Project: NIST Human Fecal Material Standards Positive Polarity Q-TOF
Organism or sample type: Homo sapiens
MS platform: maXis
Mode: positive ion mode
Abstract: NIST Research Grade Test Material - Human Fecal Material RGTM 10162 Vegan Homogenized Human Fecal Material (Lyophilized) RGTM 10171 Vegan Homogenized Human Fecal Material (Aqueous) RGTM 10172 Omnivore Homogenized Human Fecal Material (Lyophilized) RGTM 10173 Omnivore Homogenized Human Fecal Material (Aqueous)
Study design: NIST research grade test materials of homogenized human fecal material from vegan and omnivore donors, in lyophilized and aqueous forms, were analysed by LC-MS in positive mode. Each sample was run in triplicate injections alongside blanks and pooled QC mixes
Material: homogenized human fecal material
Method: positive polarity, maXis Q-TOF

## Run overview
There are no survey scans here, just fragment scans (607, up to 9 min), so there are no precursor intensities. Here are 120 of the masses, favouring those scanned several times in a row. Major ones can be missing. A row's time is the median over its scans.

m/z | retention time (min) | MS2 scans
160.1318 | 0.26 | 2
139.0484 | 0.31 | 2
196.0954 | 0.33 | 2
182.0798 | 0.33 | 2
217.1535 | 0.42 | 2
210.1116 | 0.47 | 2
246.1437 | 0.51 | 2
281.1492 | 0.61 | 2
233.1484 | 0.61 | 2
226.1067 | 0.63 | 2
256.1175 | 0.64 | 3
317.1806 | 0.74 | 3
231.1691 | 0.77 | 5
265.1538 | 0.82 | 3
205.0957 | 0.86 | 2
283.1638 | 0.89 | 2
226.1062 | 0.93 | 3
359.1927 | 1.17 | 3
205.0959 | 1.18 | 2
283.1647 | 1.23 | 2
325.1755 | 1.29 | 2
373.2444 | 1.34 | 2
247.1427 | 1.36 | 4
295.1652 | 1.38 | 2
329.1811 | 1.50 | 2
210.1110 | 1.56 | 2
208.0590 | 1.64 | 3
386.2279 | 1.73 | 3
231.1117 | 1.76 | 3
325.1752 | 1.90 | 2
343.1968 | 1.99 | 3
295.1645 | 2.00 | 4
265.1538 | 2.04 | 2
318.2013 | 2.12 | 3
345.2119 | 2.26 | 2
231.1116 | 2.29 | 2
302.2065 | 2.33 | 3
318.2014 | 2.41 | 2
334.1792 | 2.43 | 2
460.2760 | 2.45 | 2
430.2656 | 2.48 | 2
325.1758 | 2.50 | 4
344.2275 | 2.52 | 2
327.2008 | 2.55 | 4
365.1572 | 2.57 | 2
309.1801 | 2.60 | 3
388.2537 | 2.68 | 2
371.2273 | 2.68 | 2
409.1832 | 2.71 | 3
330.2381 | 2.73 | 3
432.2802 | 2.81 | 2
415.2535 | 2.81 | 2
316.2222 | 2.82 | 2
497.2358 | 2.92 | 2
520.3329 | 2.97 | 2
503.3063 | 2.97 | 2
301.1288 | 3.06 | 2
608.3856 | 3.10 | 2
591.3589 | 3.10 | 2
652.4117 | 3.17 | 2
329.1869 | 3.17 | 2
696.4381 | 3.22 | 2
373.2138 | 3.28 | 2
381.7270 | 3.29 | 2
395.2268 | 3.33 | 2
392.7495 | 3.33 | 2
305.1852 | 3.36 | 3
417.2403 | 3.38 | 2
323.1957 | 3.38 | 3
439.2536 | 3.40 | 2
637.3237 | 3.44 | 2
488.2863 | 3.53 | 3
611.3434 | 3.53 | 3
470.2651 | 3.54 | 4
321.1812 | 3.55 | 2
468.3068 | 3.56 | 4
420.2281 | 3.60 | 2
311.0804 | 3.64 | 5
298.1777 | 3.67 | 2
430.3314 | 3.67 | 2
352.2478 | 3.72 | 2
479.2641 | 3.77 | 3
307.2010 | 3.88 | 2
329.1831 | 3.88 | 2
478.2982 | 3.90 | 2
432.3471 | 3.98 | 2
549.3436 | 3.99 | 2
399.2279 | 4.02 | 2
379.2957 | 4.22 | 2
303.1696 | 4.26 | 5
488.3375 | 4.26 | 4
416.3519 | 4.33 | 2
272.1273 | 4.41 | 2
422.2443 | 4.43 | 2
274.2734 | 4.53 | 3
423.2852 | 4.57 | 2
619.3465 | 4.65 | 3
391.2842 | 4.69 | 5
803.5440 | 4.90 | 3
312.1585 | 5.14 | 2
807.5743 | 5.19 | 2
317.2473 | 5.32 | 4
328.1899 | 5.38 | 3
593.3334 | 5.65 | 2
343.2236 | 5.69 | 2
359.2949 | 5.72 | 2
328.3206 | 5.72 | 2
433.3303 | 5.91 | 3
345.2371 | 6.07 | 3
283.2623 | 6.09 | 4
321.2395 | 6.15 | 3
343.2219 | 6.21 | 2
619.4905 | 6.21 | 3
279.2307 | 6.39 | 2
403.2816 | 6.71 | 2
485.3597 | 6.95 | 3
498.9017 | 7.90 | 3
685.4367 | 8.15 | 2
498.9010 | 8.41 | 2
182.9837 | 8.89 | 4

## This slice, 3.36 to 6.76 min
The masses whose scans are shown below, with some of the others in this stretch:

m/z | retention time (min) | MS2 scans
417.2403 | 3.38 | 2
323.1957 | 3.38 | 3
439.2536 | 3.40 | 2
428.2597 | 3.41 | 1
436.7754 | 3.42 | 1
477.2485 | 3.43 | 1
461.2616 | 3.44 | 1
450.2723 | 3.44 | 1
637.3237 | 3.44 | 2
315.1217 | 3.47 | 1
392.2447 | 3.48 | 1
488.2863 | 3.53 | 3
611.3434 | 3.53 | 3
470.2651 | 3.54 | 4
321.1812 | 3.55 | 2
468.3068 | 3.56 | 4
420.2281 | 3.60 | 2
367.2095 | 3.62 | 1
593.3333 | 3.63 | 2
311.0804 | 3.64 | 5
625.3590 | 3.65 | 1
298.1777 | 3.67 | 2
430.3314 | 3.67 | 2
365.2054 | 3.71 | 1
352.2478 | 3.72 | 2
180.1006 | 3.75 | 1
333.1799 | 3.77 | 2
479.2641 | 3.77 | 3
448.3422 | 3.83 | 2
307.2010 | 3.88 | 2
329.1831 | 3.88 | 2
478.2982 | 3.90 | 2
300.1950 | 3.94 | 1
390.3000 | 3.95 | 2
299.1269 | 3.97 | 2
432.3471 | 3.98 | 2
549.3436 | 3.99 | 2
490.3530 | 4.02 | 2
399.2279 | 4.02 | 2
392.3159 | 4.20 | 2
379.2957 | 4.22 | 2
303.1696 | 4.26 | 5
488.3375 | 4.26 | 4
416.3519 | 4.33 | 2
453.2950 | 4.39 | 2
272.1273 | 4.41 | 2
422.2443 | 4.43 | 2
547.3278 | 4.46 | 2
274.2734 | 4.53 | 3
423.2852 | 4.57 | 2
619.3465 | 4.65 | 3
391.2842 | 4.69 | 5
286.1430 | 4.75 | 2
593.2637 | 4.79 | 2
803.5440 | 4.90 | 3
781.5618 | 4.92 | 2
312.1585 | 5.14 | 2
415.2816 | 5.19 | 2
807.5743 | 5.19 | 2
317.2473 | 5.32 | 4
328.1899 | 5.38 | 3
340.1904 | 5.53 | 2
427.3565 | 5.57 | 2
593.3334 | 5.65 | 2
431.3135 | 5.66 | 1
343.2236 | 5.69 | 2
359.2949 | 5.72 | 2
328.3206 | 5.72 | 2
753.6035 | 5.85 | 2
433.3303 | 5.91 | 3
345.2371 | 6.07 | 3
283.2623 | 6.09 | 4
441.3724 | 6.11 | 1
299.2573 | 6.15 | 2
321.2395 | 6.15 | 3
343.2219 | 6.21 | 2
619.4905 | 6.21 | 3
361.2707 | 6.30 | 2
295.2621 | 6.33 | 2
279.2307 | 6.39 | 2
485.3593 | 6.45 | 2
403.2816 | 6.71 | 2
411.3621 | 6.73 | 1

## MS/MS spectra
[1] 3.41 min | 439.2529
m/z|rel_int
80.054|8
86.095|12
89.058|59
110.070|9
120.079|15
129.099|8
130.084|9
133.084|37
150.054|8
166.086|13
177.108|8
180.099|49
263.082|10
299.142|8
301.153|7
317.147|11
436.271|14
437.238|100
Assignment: Low-mass fragments fit 89.058 C4H9O2+, 86.095 C5H12N+. Often a marker: 89.058 (polyethylene glycol unit); isomers are possible.

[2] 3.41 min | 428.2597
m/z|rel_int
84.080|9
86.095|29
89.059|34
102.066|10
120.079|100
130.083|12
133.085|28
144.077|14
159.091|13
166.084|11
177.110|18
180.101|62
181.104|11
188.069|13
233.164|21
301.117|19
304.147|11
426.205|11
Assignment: Low-mass fragments fit 89.059 C4H9O2+, 86.095 C5H12N+, 84.080 C5H10N+. Often a marker: 89.059 (polyethylene glycol unit), 86.095 (leucine or isoleucine immonium); isomers are possible.

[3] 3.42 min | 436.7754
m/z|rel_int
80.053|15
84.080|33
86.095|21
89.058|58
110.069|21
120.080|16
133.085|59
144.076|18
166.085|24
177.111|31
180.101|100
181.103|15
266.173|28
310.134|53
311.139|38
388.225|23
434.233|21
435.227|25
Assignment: Low-mass fragments fit 89.058 C4H9O2+, 86.095 C5H12N+, 84.080 C5H10N+. Often a marker: 89.058 (polyethylene glycol unit), 86.095 (leucine or isoleucine immonium), 84.080 (lysine or pipecolate immonium); isomers are possible.

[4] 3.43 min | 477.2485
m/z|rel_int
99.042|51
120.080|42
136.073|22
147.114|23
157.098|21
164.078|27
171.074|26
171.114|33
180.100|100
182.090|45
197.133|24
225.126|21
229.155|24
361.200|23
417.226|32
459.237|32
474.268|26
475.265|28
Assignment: Tentative formulas, best first: C27H33N4O4+ 0.16; C25H38N2O5P+ 0.14. Neutral losses: H2O to 459.237, C2H4O2 to 417.226.

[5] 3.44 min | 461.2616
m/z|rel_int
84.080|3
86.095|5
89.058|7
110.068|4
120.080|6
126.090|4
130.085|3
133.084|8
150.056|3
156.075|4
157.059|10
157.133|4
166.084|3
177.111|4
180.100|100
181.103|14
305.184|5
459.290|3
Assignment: Low-mass fragments fit 120.080 C8H10N+, 89.058 C4H9O2+, 86.095 C5H12N+.

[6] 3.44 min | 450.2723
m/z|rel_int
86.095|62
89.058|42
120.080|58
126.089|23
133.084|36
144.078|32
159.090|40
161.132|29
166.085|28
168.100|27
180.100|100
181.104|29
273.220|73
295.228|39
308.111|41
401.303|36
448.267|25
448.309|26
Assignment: Low-mass fragments fit 89.058 C4H9O2+, 86.095 C5H12N+. Often a marker: 89.058 (polyethylene glycol unit), 86.095 (leucine or isoleucine immonium); isomers are possible.

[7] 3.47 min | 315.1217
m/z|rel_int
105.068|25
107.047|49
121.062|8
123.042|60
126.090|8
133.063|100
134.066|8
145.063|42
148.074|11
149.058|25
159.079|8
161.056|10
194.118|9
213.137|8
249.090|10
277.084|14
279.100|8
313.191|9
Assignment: Ion C18H19O5+, likely [M+H]+ of C18H18O5; structure open. Confidence 0.89.
Ranked candidates for C18H18O5 [M+H]+:
  5-Hydroxyenterolactone, O=C1OCC(Cc2cccc(O)c2)C1Cc1cc(O)cc(O)c1 (21%)
  4'-Hydroxyenterolactone, O=C1OCC(Cc2ccc(O)c(O)c2)C1Cc1cccc(O)c1 (10%)
  4-Hydroxyenterolactone, O=C1OCC(Cc2cccc(O)c2)C1Cc1ccc(O)c(O)c1 (8%)
  2-Hydroxyenterolactone, O=C1OCC(Cc2cccc(O)c2)C1Cc1cccc(O)c1O (4%)
  6-Hydroxyenterolactone, O=C1OCC(Cc2cccc(O)c2)C1Cc1cc(O)ccc1O (4%)
  not listed (53%)
Peak assignments:
  279.100 C18H15O3+
  249.090 C17H13O2+
  159.079 C11H11O+
  149.058 C9H9O2+
  145.063 C10H9O+
  133.063 C9H9O+
  123.042 C7H7O2+
  121.062 C8H9O+
  107.047 C7H7O+
  105.068 C8H9+

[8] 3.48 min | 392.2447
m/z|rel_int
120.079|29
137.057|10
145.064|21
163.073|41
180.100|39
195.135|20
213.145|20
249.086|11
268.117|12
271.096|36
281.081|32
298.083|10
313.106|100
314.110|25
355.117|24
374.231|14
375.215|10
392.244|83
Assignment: Neutral losses: NH3 to 375.215, H2O to 374.231.

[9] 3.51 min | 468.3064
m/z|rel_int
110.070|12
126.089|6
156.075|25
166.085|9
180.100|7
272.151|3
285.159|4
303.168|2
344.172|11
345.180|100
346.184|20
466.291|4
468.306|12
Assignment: Ion formula probably C24H42N3O6+. This scan alone may not settle the call. Some main peaks are unassigned, so the spectrum may be mixed.

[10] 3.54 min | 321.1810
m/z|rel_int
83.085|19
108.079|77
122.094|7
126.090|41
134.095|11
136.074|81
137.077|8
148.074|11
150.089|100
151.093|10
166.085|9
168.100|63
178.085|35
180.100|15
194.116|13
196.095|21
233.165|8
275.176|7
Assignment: Ion C17H25N2O4+, likely [M+H]+ of C17H24N2O4; structure open. Confidence 0.91.
Peak assignments:
  233.165 C14H21N2O+
  196.095 C10H14NO3+
  194.116 C11H16NO2+
  180.100 C10H14NO2+
  178.085 C10H12NO2+
  168.100 C9H14NO2+
  166.085 C9H12NO2+
  150.089 C9H12NO+
  148.074 C9H10NO+
  136.074 C8H10NO+
  134.095 C9H12N+
  126.090 C7H12NO+
  122.094 C8H12N+
  108.079 C7H10N+
  83.085 C6H11+

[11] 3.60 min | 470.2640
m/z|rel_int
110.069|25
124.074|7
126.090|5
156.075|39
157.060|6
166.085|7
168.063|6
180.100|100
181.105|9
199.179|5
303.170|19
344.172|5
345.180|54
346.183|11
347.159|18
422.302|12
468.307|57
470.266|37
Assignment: Ion formula probably C26H36N3O5+. Confidence 0.51.
Peak assignments:
  199.179 C11H23N2O+
  180.100 C10H14NO2+
  168.063 C8H10NO3+
  166.085 C9H12NO2+
  157.060 C6H9N2O3+
  156.075 C6H10N3O2+
  126.090 C7H12NO+
  124.074 C7H10NO+
  110.069 C5H8N3+

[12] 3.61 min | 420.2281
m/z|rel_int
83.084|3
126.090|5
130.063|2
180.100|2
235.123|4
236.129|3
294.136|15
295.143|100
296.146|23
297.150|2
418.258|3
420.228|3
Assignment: Ion formula probably C25H30N3O3+. Confidence 0.71.
Peak assignments:
  420.228 C25H30N3O3+ (precursor)
  235.123 C16H15N2+
  126.090 C7H12NO+

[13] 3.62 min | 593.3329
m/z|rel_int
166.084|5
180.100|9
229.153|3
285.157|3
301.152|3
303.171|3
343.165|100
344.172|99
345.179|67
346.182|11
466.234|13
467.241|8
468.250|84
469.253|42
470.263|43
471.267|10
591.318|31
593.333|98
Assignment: Ion C33H45N4O6+, likely [M+H]+ of C33H44N4O6; structure open. Confidence 0.87.
Ranked candidates for C33H44N4O6 [M+H]+:
  CCC1=C(C)C(=O)NC1CC1=NC(=Cc2[nH]c(CC3NC(=O)C(CC)C3C)c(C)c2CCC(=O)O)C(CCC(=O)O)=C1C (in silico) (12%)
  CCC=C(C)C(Cc1[nH]c(C=C2N=C(CC3NC(=O)C(C)=C3CC)C(C)=C2CCC(=O)O)c(CCC(=O)O)c1C)NC=O (4%)
  not listed (84%)
Peak assignments:
  593.333 C33H45N4O6+ (precursor)
  469.253 C28H37O6+
  468.250 C31H34NO3+
  344.172 C22H22N3O+
  180.100 C10H14NO2+
  166.084 C9H12NO2+

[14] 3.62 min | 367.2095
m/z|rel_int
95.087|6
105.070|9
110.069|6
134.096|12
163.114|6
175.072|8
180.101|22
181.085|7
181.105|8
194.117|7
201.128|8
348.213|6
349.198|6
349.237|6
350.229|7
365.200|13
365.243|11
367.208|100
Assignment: Neutral losses: H2O to 349.198.

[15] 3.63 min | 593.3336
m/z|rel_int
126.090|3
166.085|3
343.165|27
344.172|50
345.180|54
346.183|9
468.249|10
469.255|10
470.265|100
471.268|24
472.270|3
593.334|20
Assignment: Ion C33H45N4O6+, likely [M+H]+ of C33H44N4O6; structure open. Confidence 0.99.
Ranked candidates for C33H44N4O6 [M+H]+:
  Urobilinogen, CCC1=C(C)C(Cc2[nH]c(Cc3[nH]c(CC4NC(=O)C(C)=C4CC)c(C)c3CCC(=O)O)c(CCC(=O)O)c2C)NC1=O (49%)
  CCC1=C(C)C(Cc2[nH]c(Cc3[nH]c(CC4NC(=O)C(CC)=C4C)c(C)c3CCC(=O)O)c(CCC(=O)O)c2C)NC1=O (3%)
  CCC=C(C)C(Cc1[nH]c(C=C2N=C(CC3NC(=O)C(C)=C3CC)C(C)=C2CCC(=O)O)c(CCC(=O)O)c1C)NC=O (3%)
  not listed (45%)
Peak assignments:
  593.334 C33H45N4O6+ (precursor)
  469.255 C28H37O6+
  344.172 C22H22N3O+

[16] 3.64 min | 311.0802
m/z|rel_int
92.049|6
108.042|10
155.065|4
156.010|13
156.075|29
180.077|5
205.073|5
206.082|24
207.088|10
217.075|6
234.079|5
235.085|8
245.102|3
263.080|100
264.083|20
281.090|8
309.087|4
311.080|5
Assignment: Composition C12H15N4O4S+; not identified further.

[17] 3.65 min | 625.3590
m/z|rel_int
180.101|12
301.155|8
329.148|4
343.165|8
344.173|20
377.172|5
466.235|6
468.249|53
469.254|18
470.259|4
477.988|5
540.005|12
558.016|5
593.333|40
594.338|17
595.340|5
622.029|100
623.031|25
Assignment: Ion C34H49N4O7+, likely [M+H]+ of C34H48N4O7; structure open. Confidence 0.93. Likely class: Tetrapyrroles and derivatives.
Peak assignments:
  593.333 C33H45N4O6+
  466.235 C31H32NO3+
  377.172 C24H25O4+
  344.173 C22H22N3O+
  301.155 C22H21O+
  180.101 C10H14NO2+

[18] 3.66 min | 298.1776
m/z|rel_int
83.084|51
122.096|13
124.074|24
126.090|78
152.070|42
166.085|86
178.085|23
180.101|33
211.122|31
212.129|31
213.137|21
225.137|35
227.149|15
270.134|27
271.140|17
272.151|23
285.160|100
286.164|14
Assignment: Low-mass fragments fit 122.096 C8H12N+, 83.084 C6H11+.

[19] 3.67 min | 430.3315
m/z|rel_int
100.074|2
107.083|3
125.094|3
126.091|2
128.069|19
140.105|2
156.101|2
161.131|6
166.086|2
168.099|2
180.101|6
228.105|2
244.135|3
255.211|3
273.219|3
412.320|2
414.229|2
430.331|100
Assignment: Ion formula probably C27H44NO3+. Confidence 0.86.
Peak assignments:
  430.331 C27H44NO3+ (precursor)
  412.320 C27H42NO2+
  273.219 C19H29O+
  255.211 C19H27+
  180.101 C10H14NO2+
  168.099 C9H14NO2+
  166.086 C9H12NO2+
  161.131 C12H17+
  156.101 C8H14NO2+
  140.105 C8H14NO+
  128.069 C6H10NO2+
  126.091 C7H12NO+
  125.094 C8H13O+
  107.083 C8H11+
  100.074 C5H10NO+

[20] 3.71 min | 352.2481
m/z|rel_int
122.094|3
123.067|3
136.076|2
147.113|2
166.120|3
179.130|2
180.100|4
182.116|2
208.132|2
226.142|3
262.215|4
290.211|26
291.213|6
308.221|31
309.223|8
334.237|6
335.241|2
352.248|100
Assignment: Composition C20H34NO4+; not identified further. Confidence 0.99.
Peak assignments:
  352.248 C20H34NO4+ (precursor)
  334.237 C20H32NO3+
  308.221 C18H30NO3+
  290.211 C18H28NO2+
  262.215 C17H28NO+
  226.142 C12H20NO3+
  208.132 C12H18NO2+
  182.116 C10H16NO2+
  180.100 C10H14NO2+
  166.120 C10H16NO+
  136.076 C8H10NO+
  122.094 C8H12N+

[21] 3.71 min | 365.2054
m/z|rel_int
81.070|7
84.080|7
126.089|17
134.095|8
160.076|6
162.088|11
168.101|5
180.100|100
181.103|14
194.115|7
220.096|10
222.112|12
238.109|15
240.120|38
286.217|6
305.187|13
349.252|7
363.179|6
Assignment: Low-mass fragments fit 84.080 C5H10N+, 81.070 C6H9+.

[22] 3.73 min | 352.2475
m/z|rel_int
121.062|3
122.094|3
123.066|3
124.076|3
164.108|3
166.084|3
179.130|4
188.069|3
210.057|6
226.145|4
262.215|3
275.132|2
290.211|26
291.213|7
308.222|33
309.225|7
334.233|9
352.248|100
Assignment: Composition C20H34NO4+; not identified further. This scan alone may not settle the call.

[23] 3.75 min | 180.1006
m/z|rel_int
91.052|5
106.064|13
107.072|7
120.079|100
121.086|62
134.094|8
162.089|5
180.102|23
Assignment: Composition C10H14NO2+; not identified further. Confidence 1.00. Likely class: Pyridines and derivatives.
Peak assignments:
  180.102 C10H14NO2+ (precursor)
  162.089 C10H12NO+
  134.094 C9H12N+
  120.079 C8H10N+
  106.064 C7H8N+
  91.052 C7H7+

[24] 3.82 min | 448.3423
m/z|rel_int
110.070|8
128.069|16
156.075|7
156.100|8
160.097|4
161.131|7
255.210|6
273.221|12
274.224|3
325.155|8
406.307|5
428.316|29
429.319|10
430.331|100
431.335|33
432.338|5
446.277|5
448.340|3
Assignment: Composition C27H46NO4+; not identified further. Confidence 1.00. Likely class: Steroids and steroid derivatives.
Peak assignments:
  448.340 C27H46NO4+ (precursor)
  430.331 C27H44NO3+
  273.221 C19H29O+
  255.210 C19H27+
  161.131 C12H17+
  160.097 C7H14NO3+
  156.100 C8H14NO2+
  128.069 C6H10NO2+

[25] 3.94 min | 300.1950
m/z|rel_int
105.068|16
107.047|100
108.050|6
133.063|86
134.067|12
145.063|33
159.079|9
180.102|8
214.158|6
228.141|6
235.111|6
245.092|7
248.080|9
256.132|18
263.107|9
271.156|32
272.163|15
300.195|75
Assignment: Composition C19H26NO2+; not identified further. Confidence 0.97.
Peak assignments:
  300.195 C19H26NO2+ (precursor)
  272.163 C17H22NO2+
  256.132 C16H18NO2+
  214.158 C15H20N+
  159.079 C11H11O+
  145.063 C10H9O+
  133.063 C9H9O+
  107.047 C7H7O+
  105.068 C8H9+

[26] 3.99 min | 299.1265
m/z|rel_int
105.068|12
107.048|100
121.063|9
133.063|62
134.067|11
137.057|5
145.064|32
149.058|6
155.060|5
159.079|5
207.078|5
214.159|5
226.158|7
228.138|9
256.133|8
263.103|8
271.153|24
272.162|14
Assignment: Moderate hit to Enterolactone, O=C1OCC(Cc2cccc(O)c2)C1Cc1cccc(O)c1; C18H18O4 as [M+H]+. The formula is firmer than the structure.
Peak assignments:
  263.103 C18H15O2+
  159.079 C11H11O+
  149.058 C9H9O2+
  145.064 C10H9O+
  133.063 C9H9O+
  121.063 C8H9O+
  107.048 C7H7O+
  105.068 C8H9+

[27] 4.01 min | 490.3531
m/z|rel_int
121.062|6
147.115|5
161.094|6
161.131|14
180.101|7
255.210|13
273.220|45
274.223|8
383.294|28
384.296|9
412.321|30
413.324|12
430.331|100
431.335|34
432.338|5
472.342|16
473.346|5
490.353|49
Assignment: Ion C29H48NO5+, likely [M+H]+ of C29H47NO5; structure open. Confidence 0.94.
Ranked candidates for C29H47NO5 [M+H]+:
  CC(=O)OC1CC(CO)CNC12OC1CC3C4CCC5CC(O)CCC5(C)C4CCC3(C)C1C2C (in silico) (15%)
  CC(=O)OC1CCC2(C)C(CCC3C2CCC2(C)C3CC3OC4(NCC(CO)CC4O)C(C)C32)C1 (in silico) (3%)
  not listed (82%)
Peak assignments:
  490.353 C29H48NO5+ (precursor)
  430.331 C27H44NO3+
  383.294 C26H39O2+
  273.220 C19H29O+
  255.210 C19H27+
  180.101 C10H14NO2+
  161.131 C12H17+
  161.094 C11H13O+
  147.115 C11H15+
  121.062 C8H9O+

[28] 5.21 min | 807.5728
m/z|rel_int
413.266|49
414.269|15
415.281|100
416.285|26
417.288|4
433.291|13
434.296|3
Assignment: Composition C48H80NaO8+; not identified further. Confidence 1.00.

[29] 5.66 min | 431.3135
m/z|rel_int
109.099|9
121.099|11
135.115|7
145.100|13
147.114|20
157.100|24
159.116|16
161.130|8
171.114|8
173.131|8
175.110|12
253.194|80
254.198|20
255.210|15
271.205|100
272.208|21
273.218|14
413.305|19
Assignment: Ion C27H43O4+, likely [M+H]+ of C27H42O4; structure open. Confidence 0.96. Likely class: Steroids and steroid derivatives.
Peak assignments:
  413.305 C27H41O3+
  273.218 C19H29O+
  271.205 C19H27O+
  255.210 C19H27+
  253.194 C19H25+
  175.110 C12H15O+
  173.131 C13H17+
  171.114 C13H15+
  161.130 C12H17+
  159.116 C12H15+
  157.100 C12H13+
  147.114 C11H15+
  145.100 C11H13+
  135.115 C10H15+
  121.099 C9H13+
  109.099 C8H13+

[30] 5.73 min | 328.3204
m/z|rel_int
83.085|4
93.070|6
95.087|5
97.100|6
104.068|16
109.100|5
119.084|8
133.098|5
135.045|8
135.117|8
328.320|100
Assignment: Composition C20H42NO2+; not identified further. Confidence 0.93.
Peak assignments:
  328.320 C20H42NO2+ (precursor)
  135.117 C10H15+
  133.098 C10H13+
  119.084 C9H11+
  109.100 C8H13+
  104.068 C4H10NO2+
  97.100 C7H13+
  93.070 C7H9+
  83.085 C6H11+

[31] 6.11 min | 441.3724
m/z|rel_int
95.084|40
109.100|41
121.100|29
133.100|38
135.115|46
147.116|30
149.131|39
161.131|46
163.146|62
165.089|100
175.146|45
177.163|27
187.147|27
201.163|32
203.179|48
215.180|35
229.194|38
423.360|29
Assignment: Composition C30H49O2+; not identified further. Confidence 1.00.
Peak assignments:
  423.360 C30H47O+
  229.194 C17H25+
  203.179 C15H23+
  201.163 C15H21+
  187.147 C14H19+
  177.163 C13H21+
  175.146 C13H19+
  165.089 C10H13O2+
  163.146 C12H19+
  161.131 C12H17+
  149.131 C11H17+
  147.116 C11H15+
  135.115 C10H15+
  133.100 C10H13+
  121.100 C9H13+
  109.100 C8H13+
  95.084 C7H11+

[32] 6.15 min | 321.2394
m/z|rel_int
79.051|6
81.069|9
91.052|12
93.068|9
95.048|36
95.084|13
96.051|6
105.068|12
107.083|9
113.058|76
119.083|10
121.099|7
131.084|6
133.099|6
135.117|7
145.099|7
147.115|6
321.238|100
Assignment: Tentatively 10-Oxooctadecanoic acid, CCCCCCCCC(=O)CCCCCCCCC(=O)O (C18H34O3, [M+Na]+). Confidence 0.59. Likely class: Fatty Acyls. Another ion of the same compound would help confirm this.
Peak assignments:
  321.238 C18H34NaO3+ (precursor)
  147.115 C11H15+
  135.117 C10H15+
  131.084 C10H11+
  121.099 C9H13+
  113.058 C6H9O2+
  95.048 C6H7O+
  93.068 C7H9+
  81.069 C6H9+

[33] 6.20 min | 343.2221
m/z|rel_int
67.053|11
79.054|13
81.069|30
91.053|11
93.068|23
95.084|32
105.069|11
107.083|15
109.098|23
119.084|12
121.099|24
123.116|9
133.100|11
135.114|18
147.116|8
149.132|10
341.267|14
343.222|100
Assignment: Appears at about the same time as scan 32, and together they fit one molecule, C18H34O3, as [M+Na]+ there and [M+2Na-H]+ here. From this scan alone: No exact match. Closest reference: 3Beta-Hydroxy-23,24-Bisnorchol-5-Enic Acid, CC(C(=O)O)C1CCC2C3CC=C4CC(O)CCC4(C)C3CCC12C ([M+Na]+ 369.2400), shifted by -26.0157 (-C2H2). Likely C20H32O3, observed as [M+Na]+. The scaffold is a hypothesis.
Peak assignments:
  343.222 C20H32NaO3+ (precursor)
  149.132 C11H17+
  147.116 C11H15+
  133.100 C10H13+
  123.116 C9H15+
  121.099 C9H13+
  119.084 C9H11+
  105.069 C8H9+
  91.053 C7H7+
  81.069 C6H9+
  79.054 C6H7+
  67.053 C5H7+

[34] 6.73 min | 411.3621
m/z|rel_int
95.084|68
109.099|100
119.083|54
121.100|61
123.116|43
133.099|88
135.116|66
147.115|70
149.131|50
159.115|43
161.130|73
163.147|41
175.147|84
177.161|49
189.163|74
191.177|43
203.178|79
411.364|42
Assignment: Ion C29H47O+, likely [M+H]+ of C29H46O; structure open. Confidence 0.83.
Ranked candidates for C29H46O [M+H]+:
  CC1(C)CCC2CCC3(C)C(=CCC4C5(C)CCC(=O)C(C)(C)C5CCC43C)C2C1 (29%)
  CC1CCC2(C)CCC3(C)C(=CCC4C5(C)CCC(=O)C(C)C5CCC43C)C2C1C (3%)
  not listed (68%)
Peak assignments:
  203.178 C15H23+
  191.177 C14H23+
  189.163 C14H21+
  177.161 C13H21+
  175.147 C13H19+
  163.147 C12H19+
  161.130 C12H17+
  159.115 C12H15+
  149.131 C11H17+
  147.115 C11H15+
  135.116 C10H15+
  133.099 C10H13+
  123.116 C9H15+
  121.100 C9H13+
  119.083 C9H11+
  109.099 C8H13+
  95.084 C7H11+

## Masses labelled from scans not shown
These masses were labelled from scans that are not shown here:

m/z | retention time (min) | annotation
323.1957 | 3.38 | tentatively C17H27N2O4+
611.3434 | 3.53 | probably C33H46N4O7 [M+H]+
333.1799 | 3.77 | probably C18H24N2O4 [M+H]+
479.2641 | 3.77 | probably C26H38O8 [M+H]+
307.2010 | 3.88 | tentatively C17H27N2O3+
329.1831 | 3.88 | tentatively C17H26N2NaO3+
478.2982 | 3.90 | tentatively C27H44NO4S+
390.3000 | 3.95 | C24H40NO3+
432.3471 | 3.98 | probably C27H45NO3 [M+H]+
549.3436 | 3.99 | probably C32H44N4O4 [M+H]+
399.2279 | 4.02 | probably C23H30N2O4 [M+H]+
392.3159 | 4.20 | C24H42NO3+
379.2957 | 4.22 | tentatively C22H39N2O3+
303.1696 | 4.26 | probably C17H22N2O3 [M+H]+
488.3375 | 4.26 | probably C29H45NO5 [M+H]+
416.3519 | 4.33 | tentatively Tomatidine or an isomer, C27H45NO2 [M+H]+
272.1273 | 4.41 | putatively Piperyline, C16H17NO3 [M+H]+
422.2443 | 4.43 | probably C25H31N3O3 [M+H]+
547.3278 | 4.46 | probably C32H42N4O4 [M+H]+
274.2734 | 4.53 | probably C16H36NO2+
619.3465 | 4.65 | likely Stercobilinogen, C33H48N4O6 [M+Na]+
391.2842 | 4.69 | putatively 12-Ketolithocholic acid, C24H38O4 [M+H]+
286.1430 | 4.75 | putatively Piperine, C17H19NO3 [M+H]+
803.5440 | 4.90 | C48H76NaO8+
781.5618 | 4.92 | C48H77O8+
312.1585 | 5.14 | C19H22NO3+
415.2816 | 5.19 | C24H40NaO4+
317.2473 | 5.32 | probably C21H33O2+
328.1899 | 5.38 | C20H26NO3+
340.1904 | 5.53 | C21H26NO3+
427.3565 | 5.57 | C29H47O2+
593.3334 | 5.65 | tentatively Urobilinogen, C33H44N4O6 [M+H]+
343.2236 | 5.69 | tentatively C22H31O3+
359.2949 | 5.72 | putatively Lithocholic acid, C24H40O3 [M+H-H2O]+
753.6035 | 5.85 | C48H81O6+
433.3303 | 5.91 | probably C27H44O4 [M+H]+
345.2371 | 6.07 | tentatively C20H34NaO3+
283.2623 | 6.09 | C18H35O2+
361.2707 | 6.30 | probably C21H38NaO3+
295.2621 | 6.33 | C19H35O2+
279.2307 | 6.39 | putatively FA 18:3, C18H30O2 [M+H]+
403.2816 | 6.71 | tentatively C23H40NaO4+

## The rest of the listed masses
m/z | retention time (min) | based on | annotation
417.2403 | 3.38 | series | likely an ethoxylated polymer, in a series with steps of C2H4O
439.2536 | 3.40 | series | likely an ethoxylated polymer, in a series with steps of C2H4O
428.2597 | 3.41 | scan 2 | no label
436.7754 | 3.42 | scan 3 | no label
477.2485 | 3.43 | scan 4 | no label
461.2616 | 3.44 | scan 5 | no label
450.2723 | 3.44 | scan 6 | no label
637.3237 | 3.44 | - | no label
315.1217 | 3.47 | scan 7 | probably C18H18O5 [M+H]+
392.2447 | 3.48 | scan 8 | no label
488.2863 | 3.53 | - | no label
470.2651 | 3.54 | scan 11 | tentatively C26H36N3O5+
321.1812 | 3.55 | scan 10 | probably C17H24N2O4 [M+H]+
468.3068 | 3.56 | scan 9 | tentatively C24H42N3O6+ (the spectrum may be mixed)
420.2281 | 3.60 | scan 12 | tentatively C25H30N3O3+
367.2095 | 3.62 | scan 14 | no label
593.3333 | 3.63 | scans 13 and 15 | probably C33H44N4O6 [M+H]+
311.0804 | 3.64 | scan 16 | probably C12H15N4O4S+
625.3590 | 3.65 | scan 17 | probably C34H48N4O7 [M+H]+
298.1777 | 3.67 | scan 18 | no label
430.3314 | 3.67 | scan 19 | tentatively C27H44NO3+
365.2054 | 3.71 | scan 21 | no label
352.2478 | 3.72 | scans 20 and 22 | C20H34NO4+
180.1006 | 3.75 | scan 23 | C10H14NO2+
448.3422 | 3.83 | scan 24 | C27H46NO4+
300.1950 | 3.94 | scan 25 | C19H26NO2+
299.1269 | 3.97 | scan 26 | tentatively Enterolactone or an isomer, C18H18O4 [M+H]+
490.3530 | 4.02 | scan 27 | probably C29H47NO5 [M+H]+
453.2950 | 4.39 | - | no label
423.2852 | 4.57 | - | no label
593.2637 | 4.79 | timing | probably [2M+Na]+ of the molecule that gives 286.1430 (putatively Piperine)
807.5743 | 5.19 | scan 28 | C48H80NaO8+
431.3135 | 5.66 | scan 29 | probably C27H42O4 [M+H]+
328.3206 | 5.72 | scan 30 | C20H42NO2+
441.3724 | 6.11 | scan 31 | C30H49O2+
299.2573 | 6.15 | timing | probably [M+H]+ of the molecule that gives 321.2395 (tentatively 10-Oxooctadecanoic acid)
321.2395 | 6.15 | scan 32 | tentatively 10-Oxooctadecanoic acid, C18H34O3 [M+Na]+
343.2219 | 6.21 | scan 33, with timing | probably C20H32O3 [M+Na]+, though it may just be [M+2Na-H]+ of the molecule that gives 321.2395 (tentatively 10-Oxooctadecanoic acid)
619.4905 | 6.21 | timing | probably [2M+Na]+ of the molecule that gives 321.2395 (tentatively 10-Oxooctadecanoic acid)
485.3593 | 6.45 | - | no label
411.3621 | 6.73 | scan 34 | probably C29H46O [M+H]+

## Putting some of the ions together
- At 4.75 min, 2 masses probably come from one molecule, putatively Piperine (C17H19NO3): 286.1430 [M+H]+ and 593.2637 [2M+Na]+.
- At 6.15 min, 3 masses probably come from one molecule, tentatively 10-Oxooctadecanoic acid (C18H34O3): 321.2395 [M+Na]+, 299.2573 [M+H]+ and 619.4905 [2M+Na]+.